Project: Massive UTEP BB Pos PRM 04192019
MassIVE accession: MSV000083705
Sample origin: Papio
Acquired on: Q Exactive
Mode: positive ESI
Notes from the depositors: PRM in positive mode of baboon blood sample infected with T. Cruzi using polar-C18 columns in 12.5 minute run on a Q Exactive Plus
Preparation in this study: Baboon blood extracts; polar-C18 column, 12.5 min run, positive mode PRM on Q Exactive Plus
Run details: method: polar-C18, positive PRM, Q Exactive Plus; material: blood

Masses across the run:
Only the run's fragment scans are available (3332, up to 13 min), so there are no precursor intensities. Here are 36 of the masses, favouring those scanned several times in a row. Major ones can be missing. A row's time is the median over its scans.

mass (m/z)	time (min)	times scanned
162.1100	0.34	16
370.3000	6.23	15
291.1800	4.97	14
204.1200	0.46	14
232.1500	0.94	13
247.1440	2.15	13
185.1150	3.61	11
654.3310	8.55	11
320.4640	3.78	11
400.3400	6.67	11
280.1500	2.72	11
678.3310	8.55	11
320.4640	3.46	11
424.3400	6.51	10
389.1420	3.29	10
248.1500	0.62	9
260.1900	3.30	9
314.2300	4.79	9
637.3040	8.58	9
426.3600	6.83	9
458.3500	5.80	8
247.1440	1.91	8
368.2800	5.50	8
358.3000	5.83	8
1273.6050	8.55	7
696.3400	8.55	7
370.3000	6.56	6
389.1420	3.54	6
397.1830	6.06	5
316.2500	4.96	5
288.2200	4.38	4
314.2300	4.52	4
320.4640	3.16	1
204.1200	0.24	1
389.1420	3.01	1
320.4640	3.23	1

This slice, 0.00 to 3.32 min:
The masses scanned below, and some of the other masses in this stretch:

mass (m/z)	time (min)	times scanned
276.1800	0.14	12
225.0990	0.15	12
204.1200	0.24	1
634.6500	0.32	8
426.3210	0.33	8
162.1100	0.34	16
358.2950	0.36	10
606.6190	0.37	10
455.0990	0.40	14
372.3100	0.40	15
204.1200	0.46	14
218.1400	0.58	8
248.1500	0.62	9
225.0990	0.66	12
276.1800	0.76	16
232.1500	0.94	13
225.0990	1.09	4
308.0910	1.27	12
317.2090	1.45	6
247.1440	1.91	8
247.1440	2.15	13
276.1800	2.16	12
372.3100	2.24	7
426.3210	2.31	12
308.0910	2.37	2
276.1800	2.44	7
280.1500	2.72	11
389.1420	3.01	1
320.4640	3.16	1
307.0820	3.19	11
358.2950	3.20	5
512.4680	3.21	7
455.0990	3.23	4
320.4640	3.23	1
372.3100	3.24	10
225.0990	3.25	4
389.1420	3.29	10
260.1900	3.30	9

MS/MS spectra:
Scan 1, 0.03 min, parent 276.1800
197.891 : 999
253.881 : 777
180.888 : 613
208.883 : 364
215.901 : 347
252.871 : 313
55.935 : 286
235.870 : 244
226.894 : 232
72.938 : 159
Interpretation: Reads as inorganic or metal-containing ion.

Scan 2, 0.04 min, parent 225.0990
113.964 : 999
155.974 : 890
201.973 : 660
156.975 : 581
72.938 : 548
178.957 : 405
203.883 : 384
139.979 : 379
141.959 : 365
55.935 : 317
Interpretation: Reads as inorganic or metal-containing ion.

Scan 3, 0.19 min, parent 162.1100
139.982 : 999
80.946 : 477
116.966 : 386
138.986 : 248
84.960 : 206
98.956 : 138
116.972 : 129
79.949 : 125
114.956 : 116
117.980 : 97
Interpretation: Reads as inorganic or metal-containing ion.

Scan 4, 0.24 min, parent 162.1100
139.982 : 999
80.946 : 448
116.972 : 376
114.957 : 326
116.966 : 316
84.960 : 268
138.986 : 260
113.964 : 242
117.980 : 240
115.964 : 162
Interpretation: Reads as inorganic or metal-containing ion.

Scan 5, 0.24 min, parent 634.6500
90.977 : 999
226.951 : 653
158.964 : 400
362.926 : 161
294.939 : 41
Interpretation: Reads as inorganic or metal-containing ion.

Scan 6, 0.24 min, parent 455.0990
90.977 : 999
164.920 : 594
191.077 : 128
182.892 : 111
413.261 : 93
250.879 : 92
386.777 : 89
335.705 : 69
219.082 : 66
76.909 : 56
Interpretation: Reads as inorganic or metal-containing ion.

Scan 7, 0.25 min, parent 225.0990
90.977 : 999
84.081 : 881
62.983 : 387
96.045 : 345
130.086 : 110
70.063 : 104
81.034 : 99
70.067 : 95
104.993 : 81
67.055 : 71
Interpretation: Reads as inorganic or metal-containing ion. A better scan would help confirm this.

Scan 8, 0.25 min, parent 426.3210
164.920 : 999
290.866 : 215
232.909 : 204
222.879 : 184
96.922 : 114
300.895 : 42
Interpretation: Best ion formula, uncertain: C24H44NO5+. Much of the strong signal is not assigned to this ion.

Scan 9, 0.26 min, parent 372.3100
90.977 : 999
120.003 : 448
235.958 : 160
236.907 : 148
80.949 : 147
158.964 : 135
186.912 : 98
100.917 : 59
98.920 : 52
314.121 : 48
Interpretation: Best ion formula, uncertain: C21H42NO4+. A better scan would help confirm this. Much of the strong signal is not assigned to this ion.

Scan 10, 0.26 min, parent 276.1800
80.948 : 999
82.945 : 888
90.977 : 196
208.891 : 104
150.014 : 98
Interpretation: Reads as inorganic or metal-containing ion. A better scan would help confirm this.

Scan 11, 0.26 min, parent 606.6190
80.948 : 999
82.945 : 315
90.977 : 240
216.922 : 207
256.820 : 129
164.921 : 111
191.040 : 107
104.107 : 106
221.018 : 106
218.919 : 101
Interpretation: Reads as inorganic or metal-containing ion.

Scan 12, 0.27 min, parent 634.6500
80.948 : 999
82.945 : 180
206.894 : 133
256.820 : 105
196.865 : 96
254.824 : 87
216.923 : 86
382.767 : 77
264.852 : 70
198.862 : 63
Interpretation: Reads as inorganic or metal-containing ion.

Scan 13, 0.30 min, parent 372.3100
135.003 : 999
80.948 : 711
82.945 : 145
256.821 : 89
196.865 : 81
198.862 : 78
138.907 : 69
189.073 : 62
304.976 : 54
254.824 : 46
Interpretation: Best ion formula, uncertain: C21H42NO4+. A better scan would help confirm this. Much of the strong signal is not assigned to this ion.

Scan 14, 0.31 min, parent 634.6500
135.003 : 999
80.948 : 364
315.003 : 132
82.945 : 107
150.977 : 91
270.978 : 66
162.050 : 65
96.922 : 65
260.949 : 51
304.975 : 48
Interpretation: Reads as inorganic or metal-containing ion.

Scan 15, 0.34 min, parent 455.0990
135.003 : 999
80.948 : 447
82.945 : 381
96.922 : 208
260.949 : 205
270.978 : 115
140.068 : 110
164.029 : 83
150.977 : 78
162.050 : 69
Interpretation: Reads as inorganic or metal-containing ion.

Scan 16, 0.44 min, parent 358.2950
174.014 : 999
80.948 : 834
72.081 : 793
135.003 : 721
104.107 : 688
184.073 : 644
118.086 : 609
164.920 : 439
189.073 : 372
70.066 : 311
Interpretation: Low-mass fragments fit 118.086 C5H12NO2+, 104.107 C5H14NO+, 72.081 C4H10N+, 70.066 C4H8N+.

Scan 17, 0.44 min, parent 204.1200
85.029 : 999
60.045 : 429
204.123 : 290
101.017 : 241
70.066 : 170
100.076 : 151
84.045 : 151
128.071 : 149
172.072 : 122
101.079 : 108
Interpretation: Reads as inorganic or metal-containing ion. A better scan would help confirm this.

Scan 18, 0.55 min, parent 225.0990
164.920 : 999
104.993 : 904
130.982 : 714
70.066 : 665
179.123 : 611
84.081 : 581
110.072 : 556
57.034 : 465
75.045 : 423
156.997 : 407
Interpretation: Reads as inorganic or metal-containing ion. A better scan would help confirm this.

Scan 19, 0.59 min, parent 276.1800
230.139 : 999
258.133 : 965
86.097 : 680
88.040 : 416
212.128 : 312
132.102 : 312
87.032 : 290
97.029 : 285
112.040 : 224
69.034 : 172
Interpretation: Reads as inorganic or metal-containing ion. A better scan would help confirm this.

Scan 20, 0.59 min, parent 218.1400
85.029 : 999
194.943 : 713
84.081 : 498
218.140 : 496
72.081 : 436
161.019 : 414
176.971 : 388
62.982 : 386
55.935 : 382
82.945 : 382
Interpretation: Mass differences fit C6H10O4 to 72.081. Best ion formula, uncertain: C10H20NO4+.

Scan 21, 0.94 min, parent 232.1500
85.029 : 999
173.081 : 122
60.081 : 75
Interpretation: Low-mass fragments fit 60.081 C3H10N+.

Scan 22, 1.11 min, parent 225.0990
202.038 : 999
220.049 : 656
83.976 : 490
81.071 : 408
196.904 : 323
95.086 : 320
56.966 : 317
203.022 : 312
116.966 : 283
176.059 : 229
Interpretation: Low-mass fragments fit 95.086 C7H11+, 81.071 C6H9+.

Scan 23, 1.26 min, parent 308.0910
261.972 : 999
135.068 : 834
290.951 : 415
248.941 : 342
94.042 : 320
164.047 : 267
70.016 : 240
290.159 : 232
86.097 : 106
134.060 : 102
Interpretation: Low-mass fragments fit 86.097 C5H12N+.

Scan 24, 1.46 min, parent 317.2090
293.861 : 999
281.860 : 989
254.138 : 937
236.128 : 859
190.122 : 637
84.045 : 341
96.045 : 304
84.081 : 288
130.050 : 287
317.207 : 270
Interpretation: Low-mass fragments fit 130.050 C5H8NO3+, 84.081 C5H10N+, 84.045 C4H6NO+.

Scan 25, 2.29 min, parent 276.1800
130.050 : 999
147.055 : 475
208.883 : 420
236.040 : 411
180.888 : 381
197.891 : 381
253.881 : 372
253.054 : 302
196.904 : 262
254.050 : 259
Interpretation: Reads as inorganic or metal-containing ion. A better scan would help confirm this.

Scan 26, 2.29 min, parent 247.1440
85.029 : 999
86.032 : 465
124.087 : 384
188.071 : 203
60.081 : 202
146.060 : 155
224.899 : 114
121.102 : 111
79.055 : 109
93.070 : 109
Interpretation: Mass differences fit C3H9N to 188.071. Best ion formula, uncertain: C14H19N2O2+.

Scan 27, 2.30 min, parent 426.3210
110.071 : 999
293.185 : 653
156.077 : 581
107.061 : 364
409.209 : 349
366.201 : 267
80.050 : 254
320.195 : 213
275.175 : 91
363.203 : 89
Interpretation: Best ion formula, uncertain: C24H44NO5+.

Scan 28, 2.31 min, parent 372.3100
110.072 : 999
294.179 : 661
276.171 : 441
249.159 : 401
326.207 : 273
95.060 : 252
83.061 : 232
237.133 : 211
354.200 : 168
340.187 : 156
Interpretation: Best ion formula, uncertain: C21H42NO4+. The call may need more than this one scan.

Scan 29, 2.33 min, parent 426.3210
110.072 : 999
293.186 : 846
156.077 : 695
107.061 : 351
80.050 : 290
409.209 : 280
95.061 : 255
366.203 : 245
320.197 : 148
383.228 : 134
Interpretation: Best ion formula, uncertain: C24H44NO5+.

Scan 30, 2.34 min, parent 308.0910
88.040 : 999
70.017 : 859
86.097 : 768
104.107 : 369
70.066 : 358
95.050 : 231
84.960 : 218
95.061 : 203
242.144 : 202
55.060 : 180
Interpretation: Low-mass fragments fit 104.107 C5H14NO+, 95.061 C5H7N2+, 88.040 C3H6NO2+, 86.097 C5H12N+, 70.066 C4H8N+. Candidate ion formulas, none certain: C13H15ClN5O2+ 0.30; C10H18N3O6S+ 0.10.

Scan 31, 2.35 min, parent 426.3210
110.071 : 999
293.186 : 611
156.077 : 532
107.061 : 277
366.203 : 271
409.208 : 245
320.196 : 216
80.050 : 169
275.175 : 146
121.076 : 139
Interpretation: [M+NH4]+ of C24H40O5; best candidate, uncertain: cholic acid, CC(CCC(=O)O)C1CCC2C3C(O)CC4CC(O)CCC4(C)C3CC(O)C12C.

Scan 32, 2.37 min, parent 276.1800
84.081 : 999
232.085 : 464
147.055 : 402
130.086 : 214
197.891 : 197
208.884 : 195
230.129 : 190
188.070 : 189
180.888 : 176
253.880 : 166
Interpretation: Reads as inorganic or metal-containing ion. A better scan would help confirm this.

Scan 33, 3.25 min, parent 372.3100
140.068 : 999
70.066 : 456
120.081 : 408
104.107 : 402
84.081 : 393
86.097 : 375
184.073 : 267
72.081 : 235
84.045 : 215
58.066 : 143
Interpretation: Best ion formula, uncertain: C21H42NO4+. A better scan would help confirm this.

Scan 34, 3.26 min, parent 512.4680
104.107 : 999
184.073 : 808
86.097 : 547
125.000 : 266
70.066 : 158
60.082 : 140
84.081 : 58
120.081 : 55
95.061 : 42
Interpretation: Low-mass fragments fit 104.107 C5H14NO+, 86.097 C5H12N+, 84.081 C5H10N+, 70.066 C4H8N+, 60.082 C3H10N+.

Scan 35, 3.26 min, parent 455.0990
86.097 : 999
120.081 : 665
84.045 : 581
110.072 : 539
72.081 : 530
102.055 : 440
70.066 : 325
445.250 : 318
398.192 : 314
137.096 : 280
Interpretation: Low-mass fragments fit 120.081 C8H10N+, 102.055 C4H8NO2+, 86.097 C5H12N+, 84.045 C4H6NO+, 72.081 C4H10N+.

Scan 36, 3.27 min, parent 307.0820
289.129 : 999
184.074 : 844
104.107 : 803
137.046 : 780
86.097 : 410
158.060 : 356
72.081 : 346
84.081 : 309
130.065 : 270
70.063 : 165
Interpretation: Low-mass fragments fit 104.107 C5H14NO+, 86.097 C5H12N+, 84.081 C5H10N+, 72.081 C4H10N+.

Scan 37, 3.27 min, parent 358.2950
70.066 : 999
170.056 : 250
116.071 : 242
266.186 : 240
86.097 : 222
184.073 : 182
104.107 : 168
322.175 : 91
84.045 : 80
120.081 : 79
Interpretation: Best ion formula, uncertain: C20H40NO4+. A better scan would help confirm this.

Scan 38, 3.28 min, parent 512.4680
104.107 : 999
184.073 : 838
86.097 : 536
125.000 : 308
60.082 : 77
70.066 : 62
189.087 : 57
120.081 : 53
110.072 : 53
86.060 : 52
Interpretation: Low-mass fragments fit 120.081 C8H10N+, 104.107 C5H14NO+, 86.097 C5H12N+, 70.066 C4H8N+, 60.082 C3H10N+.

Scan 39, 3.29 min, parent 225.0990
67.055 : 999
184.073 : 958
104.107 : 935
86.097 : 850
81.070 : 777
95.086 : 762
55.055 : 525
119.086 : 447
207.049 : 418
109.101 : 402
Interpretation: Low-mass fragments fit 104.107 C5H14NO+, 95.086 C7H11+, 86.097 C5H12N+, 81.070 C6H9+, 67.055 C5H7+. Candidate ion formulas, none certain: C9H13N4O3+ 0.38.

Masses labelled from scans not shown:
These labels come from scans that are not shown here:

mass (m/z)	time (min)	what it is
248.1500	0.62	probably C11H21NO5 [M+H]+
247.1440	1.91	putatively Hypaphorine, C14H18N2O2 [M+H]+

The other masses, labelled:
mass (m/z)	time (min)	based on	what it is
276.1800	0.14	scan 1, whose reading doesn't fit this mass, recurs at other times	unknown (perhaps background, or a peak's tail)
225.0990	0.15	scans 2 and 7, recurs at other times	probably an inorganic or metal-containing ion (perhaps background, or a peak's tail)
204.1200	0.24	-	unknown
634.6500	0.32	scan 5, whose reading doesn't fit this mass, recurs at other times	unknown (perhaps background, or a peak's tail)
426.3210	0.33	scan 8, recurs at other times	tentatively C24H44NO5+ (the spectrum may be mixed) (perhaps background, or a peak's tail)
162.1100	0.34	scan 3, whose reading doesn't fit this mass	unknown
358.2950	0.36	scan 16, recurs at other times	unknown (perhaps background, or a peak's tail)
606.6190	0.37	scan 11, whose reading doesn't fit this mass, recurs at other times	unknown (perhaps background, or a peak's tail)
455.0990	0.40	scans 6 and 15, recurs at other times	probably an inorganic or metal-containing ion (perhaps background, or a peak's tail)
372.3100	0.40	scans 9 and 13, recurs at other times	tentatively C21H42NO4+ (the spectrum may be mixed) (perhaps background, or a peak's tail)
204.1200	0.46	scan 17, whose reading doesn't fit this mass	unknown
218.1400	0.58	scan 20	tentatively C10H20NO4+
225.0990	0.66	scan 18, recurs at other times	probably an inorganic or metal-containing ion (perhaps background, or a peak's tail)
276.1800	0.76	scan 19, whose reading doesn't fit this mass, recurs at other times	unknown (perhaps background, or a peak's tail)
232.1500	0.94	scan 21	unknown
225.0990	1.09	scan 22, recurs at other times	unknown (perhaps background, or a peak's tail)
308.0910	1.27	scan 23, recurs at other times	unknown (perhaps background, or a peak's tail)
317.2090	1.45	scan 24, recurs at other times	unknown (perhaps background, or a peak's tail)
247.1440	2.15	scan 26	tentatively C14H19N2O2+
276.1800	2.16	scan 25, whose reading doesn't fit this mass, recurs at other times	unknown (perhaps background, or a peak's tail)
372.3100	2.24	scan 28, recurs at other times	tentatively C21H42NO4+ (perhaps background, or a peak's tail)
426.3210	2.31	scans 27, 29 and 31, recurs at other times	tentatively cholic acid, C24H40O5 [M+NH4]+ (perhaps background, or a peak's tail)
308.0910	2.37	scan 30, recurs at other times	unknown (perhaps background, or a peak's tail)
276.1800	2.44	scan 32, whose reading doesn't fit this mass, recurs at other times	unknown (perhaps background, or a peak's tail)
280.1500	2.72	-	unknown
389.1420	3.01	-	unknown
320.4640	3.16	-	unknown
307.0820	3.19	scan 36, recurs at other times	unknown (perhaps background, or a peak's tail)
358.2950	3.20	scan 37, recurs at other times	tentatively C20H40NO4+ (perhaps background, or a peak's tail)
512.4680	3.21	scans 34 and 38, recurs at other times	unknown (perhaps background, or a peak's tail)
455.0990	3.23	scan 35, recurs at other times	unknown (perhaps background, or a peak's tail)
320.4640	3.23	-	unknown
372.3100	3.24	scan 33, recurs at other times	tentatively C21H42NO4+ (perhaps background, or a peak's tail)
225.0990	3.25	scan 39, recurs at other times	unknown (perhaps background, or a peak's tail)
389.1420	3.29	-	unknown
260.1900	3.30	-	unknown